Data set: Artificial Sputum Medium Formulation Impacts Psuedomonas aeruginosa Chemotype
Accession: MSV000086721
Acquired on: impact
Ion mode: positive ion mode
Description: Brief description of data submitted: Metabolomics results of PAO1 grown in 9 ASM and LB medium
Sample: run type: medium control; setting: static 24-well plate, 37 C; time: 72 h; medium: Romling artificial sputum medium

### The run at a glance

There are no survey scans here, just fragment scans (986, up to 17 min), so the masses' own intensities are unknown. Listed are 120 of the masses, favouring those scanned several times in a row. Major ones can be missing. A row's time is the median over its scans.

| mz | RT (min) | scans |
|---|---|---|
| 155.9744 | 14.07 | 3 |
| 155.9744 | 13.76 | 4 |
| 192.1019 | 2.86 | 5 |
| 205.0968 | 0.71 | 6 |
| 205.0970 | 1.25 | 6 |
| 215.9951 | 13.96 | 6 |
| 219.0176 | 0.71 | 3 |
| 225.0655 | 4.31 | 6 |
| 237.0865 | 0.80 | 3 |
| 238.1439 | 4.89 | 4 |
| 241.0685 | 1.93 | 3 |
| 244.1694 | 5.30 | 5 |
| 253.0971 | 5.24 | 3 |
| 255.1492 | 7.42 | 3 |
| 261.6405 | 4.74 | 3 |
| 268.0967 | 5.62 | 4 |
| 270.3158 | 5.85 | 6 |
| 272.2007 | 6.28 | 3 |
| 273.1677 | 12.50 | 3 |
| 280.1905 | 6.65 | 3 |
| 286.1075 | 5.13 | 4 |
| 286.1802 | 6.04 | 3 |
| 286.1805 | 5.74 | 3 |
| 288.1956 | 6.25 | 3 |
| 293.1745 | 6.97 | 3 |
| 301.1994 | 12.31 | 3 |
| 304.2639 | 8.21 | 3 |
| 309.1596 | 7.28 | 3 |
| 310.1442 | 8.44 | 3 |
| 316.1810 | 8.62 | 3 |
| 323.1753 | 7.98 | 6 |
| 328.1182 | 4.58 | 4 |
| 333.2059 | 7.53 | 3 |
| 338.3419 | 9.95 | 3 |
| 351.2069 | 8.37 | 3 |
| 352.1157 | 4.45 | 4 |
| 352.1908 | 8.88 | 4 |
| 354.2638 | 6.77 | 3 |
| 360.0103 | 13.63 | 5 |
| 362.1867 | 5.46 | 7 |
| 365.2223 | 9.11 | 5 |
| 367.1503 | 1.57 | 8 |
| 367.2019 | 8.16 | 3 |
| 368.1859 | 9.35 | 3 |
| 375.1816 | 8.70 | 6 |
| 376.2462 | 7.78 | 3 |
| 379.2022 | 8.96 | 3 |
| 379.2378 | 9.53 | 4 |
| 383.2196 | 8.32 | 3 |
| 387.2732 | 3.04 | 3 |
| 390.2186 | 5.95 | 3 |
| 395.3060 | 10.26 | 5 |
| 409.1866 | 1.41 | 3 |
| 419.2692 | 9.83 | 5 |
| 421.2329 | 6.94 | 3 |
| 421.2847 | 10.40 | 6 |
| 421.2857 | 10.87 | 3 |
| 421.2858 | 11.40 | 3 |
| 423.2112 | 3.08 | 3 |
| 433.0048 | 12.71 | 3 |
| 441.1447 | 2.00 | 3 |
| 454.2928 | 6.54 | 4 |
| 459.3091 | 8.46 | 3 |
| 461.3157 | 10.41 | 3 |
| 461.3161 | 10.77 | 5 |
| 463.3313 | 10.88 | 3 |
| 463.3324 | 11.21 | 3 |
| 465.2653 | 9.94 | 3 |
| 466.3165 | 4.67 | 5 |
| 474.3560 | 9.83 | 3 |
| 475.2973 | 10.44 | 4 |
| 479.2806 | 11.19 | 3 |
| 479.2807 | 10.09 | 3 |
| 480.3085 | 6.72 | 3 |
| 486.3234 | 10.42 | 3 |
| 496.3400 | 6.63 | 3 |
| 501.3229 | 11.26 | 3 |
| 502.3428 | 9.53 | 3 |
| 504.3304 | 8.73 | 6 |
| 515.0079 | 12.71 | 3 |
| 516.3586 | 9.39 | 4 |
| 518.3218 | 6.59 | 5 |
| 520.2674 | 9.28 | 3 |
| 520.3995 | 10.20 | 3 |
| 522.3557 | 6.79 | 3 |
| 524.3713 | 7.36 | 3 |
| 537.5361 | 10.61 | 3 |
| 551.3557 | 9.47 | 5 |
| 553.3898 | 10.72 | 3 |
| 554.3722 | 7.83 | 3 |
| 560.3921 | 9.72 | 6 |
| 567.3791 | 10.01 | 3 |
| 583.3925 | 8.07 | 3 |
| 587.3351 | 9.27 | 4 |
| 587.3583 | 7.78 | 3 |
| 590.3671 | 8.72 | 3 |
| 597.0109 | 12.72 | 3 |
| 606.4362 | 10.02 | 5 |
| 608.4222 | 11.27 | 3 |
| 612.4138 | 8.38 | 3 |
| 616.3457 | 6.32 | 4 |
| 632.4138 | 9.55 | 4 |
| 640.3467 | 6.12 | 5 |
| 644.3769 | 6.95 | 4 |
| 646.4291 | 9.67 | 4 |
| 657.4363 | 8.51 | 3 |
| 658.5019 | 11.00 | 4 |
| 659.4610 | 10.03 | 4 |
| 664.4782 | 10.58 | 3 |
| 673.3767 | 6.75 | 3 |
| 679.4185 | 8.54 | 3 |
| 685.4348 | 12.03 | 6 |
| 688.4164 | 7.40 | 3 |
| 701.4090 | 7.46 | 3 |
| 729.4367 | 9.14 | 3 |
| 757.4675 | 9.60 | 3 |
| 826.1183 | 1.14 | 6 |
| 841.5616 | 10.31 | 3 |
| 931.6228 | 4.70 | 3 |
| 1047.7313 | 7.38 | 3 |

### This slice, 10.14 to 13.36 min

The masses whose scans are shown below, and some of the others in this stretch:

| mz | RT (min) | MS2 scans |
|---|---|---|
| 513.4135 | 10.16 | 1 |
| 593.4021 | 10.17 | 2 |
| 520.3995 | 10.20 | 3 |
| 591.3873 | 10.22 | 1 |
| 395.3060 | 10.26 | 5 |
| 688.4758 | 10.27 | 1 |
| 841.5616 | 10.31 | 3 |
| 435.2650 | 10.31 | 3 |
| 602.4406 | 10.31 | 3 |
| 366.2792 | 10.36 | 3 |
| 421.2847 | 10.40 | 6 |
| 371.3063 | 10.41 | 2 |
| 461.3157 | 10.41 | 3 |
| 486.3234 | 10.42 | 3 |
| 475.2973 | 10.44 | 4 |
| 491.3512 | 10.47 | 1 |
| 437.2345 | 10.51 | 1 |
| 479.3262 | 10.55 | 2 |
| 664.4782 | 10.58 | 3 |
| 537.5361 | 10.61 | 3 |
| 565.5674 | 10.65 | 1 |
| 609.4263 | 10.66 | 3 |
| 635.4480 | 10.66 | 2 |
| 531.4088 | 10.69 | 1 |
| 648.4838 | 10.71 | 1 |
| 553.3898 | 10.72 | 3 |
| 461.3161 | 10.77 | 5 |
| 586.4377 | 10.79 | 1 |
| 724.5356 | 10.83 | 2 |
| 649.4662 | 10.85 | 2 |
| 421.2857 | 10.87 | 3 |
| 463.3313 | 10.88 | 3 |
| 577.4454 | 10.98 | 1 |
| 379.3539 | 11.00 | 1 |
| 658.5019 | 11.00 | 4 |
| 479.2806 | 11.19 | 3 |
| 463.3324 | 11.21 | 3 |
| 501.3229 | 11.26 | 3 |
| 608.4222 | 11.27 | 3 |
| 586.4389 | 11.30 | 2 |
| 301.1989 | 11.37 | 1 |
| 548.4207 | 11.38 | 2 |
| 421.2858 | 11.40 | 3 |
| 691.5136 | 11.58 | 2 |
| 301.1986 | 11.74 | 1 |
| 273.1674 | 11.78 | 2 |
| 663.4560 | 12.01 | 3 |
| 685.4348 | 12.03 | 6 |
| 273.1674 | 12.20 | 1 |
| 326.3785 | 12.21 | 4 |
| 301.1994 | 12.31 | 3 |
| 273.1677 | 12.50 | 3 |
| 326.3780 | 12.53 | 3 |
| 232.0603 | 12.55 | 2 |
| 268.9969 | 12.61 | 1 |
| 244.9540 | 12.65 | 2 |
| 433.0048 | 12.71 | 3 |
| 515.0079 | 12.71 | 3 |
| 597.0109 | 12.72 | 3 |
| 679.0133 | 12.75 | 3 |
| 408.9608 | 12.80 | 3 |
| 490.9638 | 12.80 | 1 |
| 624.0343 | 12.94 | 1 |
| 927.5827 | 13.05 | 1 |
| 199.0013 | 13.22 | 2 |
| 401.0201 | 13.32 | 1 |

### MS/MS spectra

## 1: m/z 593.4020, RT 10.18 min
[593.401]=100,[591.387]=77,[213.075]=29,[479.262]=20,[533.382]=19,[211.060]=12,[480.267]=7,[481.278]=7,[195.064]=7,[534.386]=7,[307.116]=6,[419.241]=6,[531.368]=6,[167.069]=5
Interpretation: C32H58NaO8+; most likely C32H58O8 as [M+Na]+. No structure assigned.

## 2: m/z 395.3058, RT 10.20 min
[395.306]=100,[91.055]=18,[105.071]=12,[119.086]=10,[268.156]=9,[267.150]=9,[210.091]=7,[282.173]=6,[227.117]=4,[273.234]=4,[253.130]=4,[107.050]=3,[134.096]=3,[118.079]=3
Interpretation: Fragments with one fitting formula: 134.096 C9H12N+, 119.086 C9H11+, 107.050 C7H7O+, 91.055 C7H7+.

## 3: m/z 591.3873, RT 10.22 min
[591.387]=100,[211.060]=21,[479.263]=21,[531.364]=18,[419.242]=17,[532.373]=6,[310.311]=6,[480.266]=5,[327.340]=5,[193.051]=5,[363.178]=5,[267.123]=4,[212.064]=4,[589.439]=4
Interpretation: Best ion formula, uncertain: C32H56NaO8+. Confidence 0.54.
Annotated peaks: 193.051: C10H9O4+ | 211.060: C10H11O5+ | 267.123: C14H19O5+ | 363.178: C18H28NaO6+ | 419.242: C22H36NaO6+ | 479.263: C24H40NaO8+ | 532.373: C30H53NaO6+• | 591.387: C32H56NaO8+ precursor

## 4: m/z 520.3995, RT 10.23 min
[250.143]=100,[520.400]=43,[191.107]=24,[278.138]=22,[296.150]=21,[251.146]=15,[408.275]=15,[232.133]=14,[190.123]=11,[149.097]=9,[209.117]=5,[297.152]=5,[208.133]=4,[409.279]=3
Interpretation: Formula candidates: C31H54NO5+, score 0.85. Under C31H54NO5+: peaks explained: 408.275 C23H38NO5+, 296.150 C15H22NO5+, 250.143 C14H20NO3+, 232.133 C14H18NO2+, 209.117 C12H17O3+, 191.107 C12H15O2+, 190.123 C12H16NO+, 149.097 C10H13O+.

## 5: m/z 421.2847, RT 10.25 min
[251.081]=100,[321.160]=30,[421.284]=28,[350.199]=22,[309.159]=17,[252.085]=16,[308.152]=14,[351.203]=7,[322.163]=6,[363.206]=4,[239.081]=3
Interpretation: C27H37N2O2+; most likely C27H36N2O2 as [M+H]+. No structure assigned. Confidence 1.00. Likely class: Anthracenes.
Annotated peaks: 251.081: C15H11N2O2+ | 308.152: C19H20N2O2+• | 321.160: C20H21N2O2+ | 350.199: C22H26N2O2+• | 421.284: C27H37N2O2+ precursor
Structure candidates for C27H36N2O2 [M+H]+, most likely first: 1-(2-ethylhexylamino)-4-(pentylamino)anthracene-9,10-dione, CCCCCNc1ccc(NCC(CC)CCCC)c2c1C(=O)c1ccccc1C2=O (10%) | CCCCCCCCNc1ccc(NCCCCC)c2c1C(=O)c1ccccc1C2=O (in silico) (9%) | CCCCC(CC)CNc1ccc(NCCC(C)C)c2c1C(=O)c1ccccc1C2=O (9%) | none of these (72%)

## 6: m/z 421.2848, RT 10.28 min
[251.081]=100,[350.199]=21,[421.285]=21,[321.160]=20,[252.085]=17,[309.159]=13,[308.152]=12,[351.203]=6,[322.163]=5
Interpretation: C27H37N2O2+; most likely C27H36N2O2 as [M+H]+. No structure assigned. Confidence 1.00. Likely class: Anthracenes.
Annotated peaks: 251.081: C15H11N2O2+ | 308.152: C19H20N2O2+• | 309.159: C19H21N2O2+ | 321.160: C20H21N2O2+ | 350.199: C22H26N2O2+• | 421.285: C27H37N2O2+ precursor
Structure candidates for C27H36N2O2 [M+H]+, most likely first: 1-(2-ethylhexylamino)-4-(pentylamino)anthracene-9,10-dione, CCCCCNc1ccc(NCC(CC)CCCC)c2c1C(=O)c1ccccc1C2=O (10%) | CCCCCCCCNc1ccc(NCCCCC)c2c1C(=O)c1ccccc1C2=O (in silico) (9%) | CCCCC(CC)CNc1ccc(NCCC(C)C)c2c1C(=O)c1ccccc1C2=O (9%) | none of these (72%)

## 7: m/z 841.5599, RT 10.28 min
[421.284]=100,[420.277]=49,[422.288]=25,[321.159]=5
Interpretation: Ion formula C54H73N4O4+; adduct and structure open. Confidence 0.97. Likely class: Anthracenes.
Annotated peaks: 321.159: C20H21N2O2+ | 420.277: C27H36N2O2+• | 421.284: C27H37N2O2+

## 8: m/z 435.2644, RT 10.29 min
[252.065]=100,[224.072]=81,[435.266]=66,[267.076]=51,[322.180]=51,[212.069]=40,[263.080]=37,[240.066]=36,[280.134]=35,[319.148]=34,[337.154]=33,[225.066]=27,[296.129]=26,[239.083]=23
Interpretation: Formula candidates: C27H35N2O3+, score 0.31.

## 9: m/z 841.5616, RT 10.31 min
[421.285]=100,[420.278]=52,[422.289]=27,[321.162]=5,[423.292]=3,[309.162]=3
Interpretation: Ion formula C54H73N4O4+; adduct and structure open. Confidence 0.97. Likely class: Anthracenes.
Annotated peaks: 321.162: C20H21N2O2+ | 420.278: C27H36N2O2+• | 421.285: C27H37N2O2+

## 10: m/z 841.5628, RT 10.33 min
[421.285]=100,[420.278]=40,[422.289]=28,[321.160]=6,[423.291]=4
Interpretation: Ion formula C54H73N4O4+; adduct and structure open. Confidence 0.97. Likely class: Anthracenes.
Annotated peaks: 321.160: C20H21N2O2+ | 420.278: C27H36N2O2+• | 421.285: C27H37N2O2+

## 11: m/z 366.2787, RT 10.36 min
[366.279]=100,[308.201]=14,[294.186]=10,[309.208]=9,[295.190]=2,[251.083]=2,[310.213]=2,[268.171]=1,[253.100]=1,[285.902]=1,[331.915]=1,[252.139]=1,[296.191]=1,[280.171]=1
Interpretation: Best ion formula, uncertain: C25H36NO+. This scan alone may not settle the call. Confidence 0.74.
Annotated peaks: 252.139: C17H18NO+ | 268.171: C18H22NO+ | 294.186: C20H24NO+ | 308.201: C21H26NO+ | 366.279: C25H36NO+ precursor

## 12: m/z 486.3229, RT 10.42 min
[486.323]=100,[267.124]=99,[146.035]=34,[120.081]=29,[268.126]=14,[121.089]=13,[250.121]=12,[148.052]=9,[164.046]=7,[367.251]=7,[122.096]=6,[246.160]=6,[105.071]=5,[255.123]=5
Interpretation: Fragments with one fitting formula: 122.096 C8H12N+, 120.081 C8H10N+, 105.071 C8H9+.

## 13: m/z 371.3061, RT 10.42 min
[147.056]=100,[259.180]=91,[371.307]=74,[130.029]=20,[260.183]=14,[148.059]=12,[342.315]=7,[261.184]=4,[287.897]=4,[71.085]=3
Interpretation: Formula candidates: C24H39N2O+, score 0.56. Top candidate: [M+H]+ of C24H38N2O. Under C24H39N2O+: fragment formulas: 259.180 C16H23N2O+, 147.056 C8H7N2O+.

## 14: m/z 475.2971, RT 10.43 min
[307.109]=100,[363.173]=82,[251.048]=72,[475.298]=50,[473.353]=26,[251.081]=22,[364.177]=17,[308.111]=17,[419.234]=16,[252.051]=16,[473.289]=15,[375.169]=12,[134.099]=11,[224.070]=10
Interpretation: C28H44O4P+; most likely C28H43O4P as [M+H]+. No structure assigned. Confidence 0.77.
Annotated peaks: 251.048: C12H12O4P+ | 307.109: C16H20O4P+ | 363.173: C20H28O4P+ | 419.234: C24H36O4P+ | 475.298: C28H44O4P+ precursor
Structure candidates for C28H43O4P [M+H]+, most likely first: bis(2,4-ditert-butylphenyl) hydrogen phosphate, CC(C)(C)c1ccc(OP(=O)(O)Oc2ccc(C(C)(C)C)cc2C(C)(C)C)c(C(C)(C)C)c1 (32%) | none of these (68%)

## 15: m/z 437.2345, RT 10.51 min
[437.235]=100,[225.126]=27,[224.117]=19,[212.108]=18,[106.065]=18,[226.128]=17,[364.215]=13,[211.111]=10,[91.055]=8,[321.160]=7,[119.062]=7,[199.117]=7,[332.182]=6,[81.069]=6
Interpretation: Fragments with one fitting formula: 106.065 C7H8N+.

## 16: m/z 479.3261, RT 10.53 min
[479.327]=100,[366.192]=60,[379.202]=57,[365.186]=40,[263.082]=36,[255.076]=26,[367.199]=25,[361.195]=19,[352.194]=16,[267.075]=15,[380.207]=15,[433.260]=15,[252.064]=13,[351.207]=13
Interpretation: Best ion formula, uncertain: C30H43N2O3+. This ion alone may not settle the call.

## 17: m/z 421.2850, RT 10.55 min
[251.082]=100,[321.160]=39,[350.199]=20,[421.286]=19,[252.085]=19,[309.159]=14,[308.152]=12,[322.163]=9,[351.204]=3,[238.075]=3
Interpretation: C27H37N2O2+; most likely C27H36N2O2 as [M+H]+. No structure assigned. Confidence 0.99. Likely class: Anthracenes.
Annotated peaks: 251.082: C15H11N2O2+ | 308.152: C19H20N2O2+• | 321.160: C20H21N2O2+ | 350.199: C22H26N2O2+• | 421.286: C27H37N2O2+ precursor
Structure candidates for C27H36N2O2 [M+H]+, most likely first: 1-(2-ethylhexylamino)-4-(pentylamino)anthracene-9,10-dione, CCCCCNc1ccc(NCC(CC)CCCC)c2c1C(=O)c1ccccc1C2=O (10%) | CCCCCCCCNc1ccc(NCCCCC)c2c1C(=O)c1ccccc1C2=O (in silico) (9%) | CCCCC(CC)CNc1ccc(NCCC(C)C)c2c1C(=O)c1ccccc1C2=O (9%) | none of these (72%)

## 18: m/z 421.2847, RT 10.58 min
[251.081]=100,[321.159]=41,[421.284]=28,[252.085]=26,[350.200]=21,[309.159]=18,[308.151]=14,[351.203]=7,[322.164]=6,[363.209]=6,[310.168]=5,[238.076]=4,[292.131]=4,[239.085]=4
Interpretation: C27H37N2O2+; most likely C27H36N2O2 as [M+H]+. No structure assigned. Confidence 0.98. Likely class: Anthracenes.
Annotated peaks: 251.081: C15H11N2O2+ | 308.151: C19H20N2O2+• | 321.159: C20H21N2O2+ | 350.200: C22H26N2O2+• | 363.209: C23H27N2O2+ | 421.284: C27H37N2O2+ precursor
Structure candidates for C27H36N2O2 [M+H]+, most likely first: 1-(2-ethylhexylamino)-4-(pentylamino)anthracene-9,10-dione, CCCCCNc1ccc(NCC(CC)CCCC)c2c1C(=O)c1ccccc1C2=O (10%) | CCCCCCCCNc1ccc(NCCCCC)c2c1C(=O)c1ccccc1C2=O (in silico) (9%) | CCCCC(CC)CNc1ccc(NCCC(C)C)c2c1C(=O)c1ccccc1C2=O (9%) | none of these (72%)

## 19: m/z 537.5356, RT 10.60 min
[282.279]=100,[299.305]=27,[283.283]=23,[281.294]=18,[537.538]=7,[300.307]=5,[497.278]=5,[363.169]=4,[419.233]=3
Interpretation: Tentatively N-[2-(hexadecanoylamino)ethyl]hexadecanamide, CCCCCCCCCCCCCCCC(=O)NCCNC(=O)CCCCCCCCCCCCCCC or a related isomer (C34H68N2O2, [M+H]+). Confidence 0.66. Likely class: Fatty Acyls. This scan alone may not settle the call.
Annotated peaks: 282.279: C18H36NO+ | 537.538: C34H69N2O2+ precursor

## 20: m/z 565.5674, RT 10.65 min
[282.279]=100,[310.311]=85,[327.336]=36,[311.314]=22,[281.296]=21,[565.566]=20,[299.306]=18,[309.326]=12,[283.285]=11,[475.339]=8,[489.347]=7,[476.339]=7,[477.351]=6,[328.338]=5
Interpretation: C36H73N2O2+; most likely C36H72N2O2 as [M+H]+. No structure assigned.

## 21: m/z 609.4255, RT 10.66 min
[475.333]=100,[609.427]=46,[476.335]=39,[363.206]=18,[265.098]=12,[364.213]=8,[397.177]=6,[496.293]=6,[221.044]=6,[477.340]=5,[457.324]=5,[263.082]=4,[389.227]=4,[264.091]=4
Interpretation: C37H57N2O5+; most likely C37H56N2O5 as [M+H]+. No structure assigned. Confidence 0.91. Likely class: Anthracenes.
Annotated peaks: 221.044: C11H9O5+ | 265.098: C16H13N2O2+ | 363.206: C20H29NO5+• | 364.213: C20H30NO5+ | 397.177: C22H25N2O5+ | 475.333: C31H43N2O2+ | 609.427: C37H57N2O5+ precursor

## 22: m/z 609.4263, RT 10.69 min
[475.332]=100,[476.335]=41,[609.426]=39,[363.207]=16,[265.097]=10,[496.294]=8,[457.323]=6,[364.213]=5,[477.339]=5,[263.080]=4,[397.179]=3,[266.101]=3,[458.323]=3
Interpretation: C37H57N2O5+; most likely C37H56N2O5 as [M+H]+. No structure assigned. Confidence 0.92. Likely class: Anthracenes.
Annotated peaks: 265.097: C16H13N2O2+ | 363.207: C23H27N2O2+ | 475.332: C31H43N2O2+ | 609.426: C37H57N2O5+ precursor

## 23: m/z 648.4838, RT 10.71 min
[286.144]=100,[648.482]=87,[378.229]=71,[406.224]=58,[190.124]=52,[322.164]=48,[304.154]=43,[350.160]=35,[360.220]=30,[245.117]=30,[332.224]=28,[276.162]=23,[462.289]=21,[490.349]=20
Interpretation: No annotation.

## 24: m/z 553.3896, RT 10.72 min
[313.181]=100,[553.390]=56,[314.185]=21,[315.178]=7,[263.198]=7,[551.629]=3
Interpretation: C30H58NaO5S+; most likely C30H58O5S as [M+Na]+. No structure assigned. Confidence 0.71.
Annotated peaks: 263.198: C15H28NaO2+ | 313.181: C15H30NaO3S+ | 553.390: C30H58NaO5S+ precursor
Structure candidates for C30H58O5S [M+Na]+, most likely first: Didodecyl 3,3'-sulphinylbispropionate, CCCCCCCCCCCCOC(=O)CC[S+]([O-])CCC(=O)OCCCCCCCCCCCC (37%) | none of these (63%)

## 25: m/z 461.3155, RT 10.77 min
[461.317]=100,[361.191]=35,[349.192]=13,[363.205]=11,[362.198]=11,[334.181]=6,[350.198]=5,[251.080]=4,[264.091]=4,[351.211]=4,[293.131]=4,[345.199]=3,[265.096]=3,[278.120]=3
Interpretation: C30H41N2O2+; most likely C30H40N2O2 as [M+H]+. No structure assigned. Confidence 0.82.
Annotated peaks: 264.091: C16H12N2O2+• | 334.181: C22H24NO2+ | 349.192: C22H25N2O2+ | 351.211: C27H27+ | 361.191: C23H25N2O2+ | 461.317: C30H41N2O2+ precursor

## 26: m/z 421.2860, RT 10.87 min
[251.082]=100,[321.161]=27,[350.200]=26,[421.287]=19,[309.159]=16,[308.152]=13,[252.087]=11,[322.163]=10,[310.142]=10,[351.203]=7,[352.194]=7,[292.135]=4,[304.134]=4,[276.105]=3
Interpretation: C27H37N2O2+; most likely C27H36N2O2 as [M+H]+. No structure assigned. Confidence 0.97. Likely class: Anthracenes.
Annotated peaks: 251.082: C15H11N2O2+ | 308.152: C19H20N2O2+• | 309.159: C19H21N2O2+ | 321.161: C20H21N2O2+ | 350.200: C22H26N2O2+• | 421.287: C27H37N2O2+ precursor
Structure candidates for C27H36N2O2 [M+H]+, most likely first: 1-(2-ethylhexylamino)-4-(pentylamino)anthracene-9,10-dione, CCCCCNc1ccc(NCC(CC)CCCC)c2c1C(=O)c1ccccc1C2=O (10%) | CCCCCCCCNc1ccc(NCCCCC)c2c1C(=O)c1ccccc1C2=O (in silico) (9%) | CCCCC(CC)CNc1ccc(NCCC(C)C)c2c1C(=O)c1ccccc1C2=O (9%) | none of these (72%)

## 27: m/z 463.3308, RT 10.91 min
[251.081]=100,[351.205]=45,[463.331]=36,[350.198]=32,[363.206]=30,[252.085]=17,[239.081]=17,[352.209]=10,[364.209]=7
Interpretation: Best ion formula, uncertain: C30H43N2O2+. This scan alone may not settle the call.

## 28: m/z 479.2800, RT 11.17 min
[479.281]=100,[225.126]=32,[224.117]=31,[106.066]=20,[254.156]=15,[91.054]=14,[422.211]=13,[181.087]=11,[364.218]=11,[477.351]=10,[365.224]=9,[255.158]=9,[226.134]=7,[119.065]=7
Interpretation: Best ion formula, uncertain: C31H35N4O+.

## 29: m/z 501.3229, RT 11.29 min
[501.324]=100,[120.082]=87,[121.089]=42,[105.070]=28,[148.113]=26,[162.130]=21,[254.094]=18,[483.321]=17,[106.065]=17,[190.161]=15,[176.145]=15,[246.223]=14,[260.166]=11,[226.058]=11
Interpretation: Best ion formula, uncertain: C31H41N4O2+. Confidence 0.60.
Annotated peaks: 105.070: C8H9+ | 106.065: C7H8N+ | 120.082: C8H10N+ | 121.089: C8H11N+• | 148.113: C10H14N+ | 176.145: C12H18N+ | 246.223: C17H28N+ | 254.094: C14H12N3O2+ | 260.166: C16H22NO2+ | 501.324: C31H41N4O2+ precursor

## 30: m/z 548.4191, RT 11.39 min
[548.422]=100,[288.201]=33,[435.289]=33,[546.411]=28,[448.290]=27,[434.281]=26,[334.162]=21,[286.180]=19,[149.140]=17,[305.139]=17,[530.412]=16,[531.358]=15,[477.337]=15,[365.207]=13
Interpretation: Precursor loses H2O to 530.412. Fragments with one fitting formula: 149.140 C5H17N4O+.

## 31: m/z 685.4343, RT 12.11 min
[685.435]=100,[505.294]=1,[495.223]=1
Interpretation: Ion formula C42H63NaO4P+; adduct and structure open. This ion alone may not settle the call.

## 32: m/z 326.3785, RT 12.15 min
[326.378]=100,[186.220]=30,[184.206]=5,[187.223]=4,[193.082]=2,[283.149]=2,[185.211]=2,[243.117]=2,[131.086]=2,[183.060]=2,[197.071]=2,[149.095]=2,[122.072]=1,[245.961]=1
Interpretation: Best ion formula, uncertain: C22H48N+.

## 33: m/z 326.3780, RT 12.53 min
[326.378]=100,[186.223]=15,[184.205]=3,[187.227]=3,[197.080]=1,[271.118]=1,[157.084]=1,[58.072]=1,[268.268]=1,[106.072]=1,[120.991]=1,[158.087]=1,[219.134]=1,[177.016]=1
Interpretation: Likely Didecyl-dimethylammonium, CCCCCCCCCC[N+](C)(C)CCCCCCCCCC or a close isomer (C22H48N, [M]+). Confidence 0.82. Likely class: Organonitrogen compounds.
Annotated peaks: 186.223: C12H28N+ | 326.378: C22H48N+ precursor
Structure candidates for C22H48N [M]+, most likely first: Didecyl-dimethylammonium, CCCCCCCCCC[N+](C)(C)CCCCCCCCCC (34%) | none of these (66%)

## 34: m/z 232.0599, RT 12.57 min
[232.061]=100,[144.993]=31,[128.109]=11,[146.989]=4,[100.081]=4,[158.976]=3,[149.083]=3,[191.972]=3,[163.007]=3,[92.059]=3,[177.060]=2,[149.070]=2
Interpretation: Likely 3[N-Morpholino]propane sulfonic acid, O=S(=O)(O)CCCN1CCOCC1 (C7H15NO4S, [M+Na]+). This scan alone may not settle the call. Confidence 0.83.
Annotated peaks: 144.993: C3H6NaO3S+ | 163.007: C5H7O4S+ | 232.061: C7H15NNaO4S+ precursor
Structure candidates for C7H15NO4S [M+Na]+, most likely first: 3[N-Morpholino]propane sulfonic acid, O=S(=O)(O)CCCN1CCOCC1 (83%) | none of these (17%)

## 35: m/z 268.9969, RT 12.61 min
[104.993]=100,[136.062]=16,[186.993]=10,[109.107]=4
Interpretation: Likely salt cluster ion: C6H9O6Na4+. Confidence 0.97.

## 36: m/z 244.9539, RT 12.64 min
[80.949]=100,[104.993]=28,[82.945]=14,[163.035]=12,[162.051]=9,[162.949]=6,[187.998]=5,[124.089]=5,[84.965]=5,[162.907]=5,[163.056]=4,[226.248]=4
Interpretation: Likely inorganic or metal-containing ion. Confidence 0.80.

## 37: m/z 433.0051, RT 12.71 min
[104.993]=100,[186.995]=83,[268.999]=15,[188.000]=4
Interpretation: Likely salt cluster ion: C10H15O10Na6+. Confidence 0.87.

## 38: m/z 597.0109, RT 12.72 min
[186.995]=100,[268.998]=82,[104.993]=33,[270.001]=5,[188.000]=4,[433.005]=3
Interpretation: Likely salt cluster ion: C14H21O14Na8+. Confidence 0.85.

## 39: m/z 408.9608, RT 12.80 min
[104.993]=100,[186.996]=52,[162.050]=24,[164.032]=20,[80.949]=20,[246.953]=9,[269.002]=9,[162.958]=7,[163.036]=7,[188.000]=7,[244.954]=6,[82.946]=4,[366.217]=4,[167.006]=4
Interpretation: Likely salt cluster ion: C8H12O8ClNa6+. Confidence 0.94.

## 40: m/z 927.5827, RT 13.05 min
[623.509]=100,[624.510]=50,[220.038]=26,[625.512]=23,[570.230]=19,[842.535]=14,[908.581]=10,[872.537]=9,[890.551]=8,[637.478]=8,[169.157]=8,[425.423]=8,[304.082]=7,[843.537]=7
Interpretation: Best ion formula, uncertain: C49H85NO13P+. What was isolated is the M+1 isotope of that ion. Confidence 0.71.

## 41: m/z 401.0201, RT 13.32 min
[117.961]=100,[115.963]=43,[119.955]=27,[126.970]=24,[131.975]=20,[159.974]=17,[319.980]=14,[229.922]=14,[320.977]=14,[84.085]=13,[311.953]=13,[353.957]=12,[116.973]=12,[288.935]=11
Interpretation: Likely inorganic or metal-containing ion. Confidence 0.65.

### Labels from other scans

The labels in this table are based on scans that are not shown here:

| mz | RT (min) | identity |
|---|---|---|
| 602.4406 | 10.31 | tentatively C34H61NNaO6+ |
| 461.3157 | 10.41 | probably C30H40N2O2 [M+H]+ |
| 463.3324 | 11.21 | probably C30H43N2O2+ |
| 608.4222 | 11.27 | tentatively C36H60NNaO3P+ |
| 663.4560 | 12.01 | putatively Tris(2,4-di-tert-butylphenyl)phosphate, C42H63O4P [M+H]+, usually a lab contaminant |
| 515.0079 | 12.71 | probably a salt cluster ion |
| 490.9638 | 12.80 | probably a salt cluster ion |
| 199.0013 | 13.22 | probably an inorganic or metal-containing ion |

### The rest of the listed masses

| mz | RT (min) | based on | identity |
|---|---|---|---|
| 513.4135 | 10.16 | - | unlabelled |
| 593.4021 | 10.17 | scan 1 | probably C32H58O8 [M+Na]+ |
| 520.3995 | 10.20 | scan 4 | unlabelled |
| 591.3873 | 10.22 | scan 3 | tentatively C32H56NaO8+ |
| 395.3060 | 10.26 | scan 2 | unlabelled |
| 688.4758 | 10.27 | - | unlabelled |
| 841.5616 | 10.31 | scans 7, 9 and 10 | C54H73N4O4+ |
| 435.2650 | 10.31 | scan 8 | unlabelled |
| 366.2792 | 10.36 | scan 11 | tentatively C25H36NO+ |
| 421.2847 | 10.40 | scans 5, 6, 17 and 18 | probably C27H36N2O2 [M+H]+ |
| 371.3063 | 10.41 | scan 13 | unlabelled |
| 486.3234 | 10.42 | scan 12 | unlabelled |
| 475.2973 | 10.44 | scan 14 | probably C28H43O4P [M+H]+ |
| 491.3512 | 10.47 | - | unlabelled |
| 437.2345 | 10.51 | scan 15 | unlabelled |
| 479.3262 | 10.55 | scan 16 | tentatively C30H43N2O3+ |
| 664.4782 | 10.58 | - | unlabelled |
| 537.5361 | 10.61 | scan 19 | tentatively N-[2-(hexadecanoylamino)ethyl]hexadecanamide or an isomer, C34H68N2O2 [M+H]+, usually a lab contaminant |
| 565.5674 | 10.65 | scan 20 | probably C36H72N2O2 [M+H]+ |
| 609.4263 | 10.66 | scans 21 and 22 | probably C37H56N2O5 [M+H]+ |
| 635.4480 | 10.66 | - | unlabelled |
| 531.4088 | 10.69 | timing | probably [M+H]+ of the molecule that gives 553.3898 (C30H58O5S) |
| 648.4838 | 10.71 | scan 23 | unlabelled |
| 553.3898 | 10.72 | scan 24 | probably C30H58O5S [M+Na]+ |
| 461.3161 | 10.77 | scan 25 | probably C30H40N2O2 [M+H]+ |
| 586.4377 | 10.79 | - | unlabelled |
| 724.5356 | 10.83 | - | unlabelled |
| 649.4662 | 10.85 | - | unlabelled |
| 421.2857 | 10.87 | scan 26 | probably C27H36N2O2 [M+H]+ |
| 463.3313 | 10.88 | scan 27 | tentatively C30H43N2O2+ |
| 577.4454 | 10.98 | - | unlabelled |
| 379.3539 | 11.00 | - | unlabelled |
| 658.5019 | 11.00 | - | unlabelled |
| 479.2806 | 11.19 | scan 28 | tentatively C31H35N4O+ |
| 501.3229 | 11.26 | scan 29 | tentatively C31H41N4O2+ |
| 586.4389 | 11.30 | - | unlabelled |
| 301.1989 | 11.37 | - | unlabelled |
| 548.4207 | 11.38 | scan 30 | unlabelled |
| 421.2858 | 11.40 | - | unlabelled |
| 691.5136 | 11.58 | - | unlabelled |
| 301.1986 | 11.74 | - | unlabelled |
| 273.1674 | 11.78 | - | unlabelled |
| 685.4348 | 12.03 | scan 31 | probably C42H63NaO4P+ |
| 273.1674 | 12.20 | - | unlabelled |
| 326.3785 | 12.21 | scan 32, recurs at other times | tentatively C22H48N+ (perhaps background, or a peak's tail) |
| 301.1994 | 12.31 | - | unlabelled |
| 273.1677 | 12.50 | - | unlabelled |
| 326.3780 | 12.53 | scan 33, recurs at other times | likely Didecyl-dimethylammonium or an isomer, C22H48N [M]+, usually a lab contaminant (perhaps background, or a peak's tail) |
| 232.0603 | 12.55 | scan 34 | likely 3[N-Morpholino]propane sulfonic acid, C7H15NO4S [M+Na]+, usually a lab contaminant |
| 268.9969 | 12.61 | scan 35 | probably a salt cluster ion |
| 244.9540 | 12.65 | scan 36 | probably an inorganic or metal-containing ion |
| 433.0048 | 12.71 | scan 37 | probably a salt cluster ion |
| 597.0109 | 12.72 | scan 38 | probably a salt cluster ion |
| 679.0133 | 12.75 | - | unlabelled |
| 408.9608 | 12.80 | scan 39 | probably a salt cluster ion |
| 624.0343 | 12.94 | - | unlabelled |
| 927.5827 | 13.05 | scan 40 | perhaps an isotope peak of C49H85NO13P+ |
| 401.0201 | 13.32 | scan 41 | probably an inorganic or metal-containing ion |

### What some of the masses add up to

- At 10.72 min, 2 masses probably come from one molecule, C30H58O5S: 553.3898 [M+Na]+ and 531.4088 [M+H]+.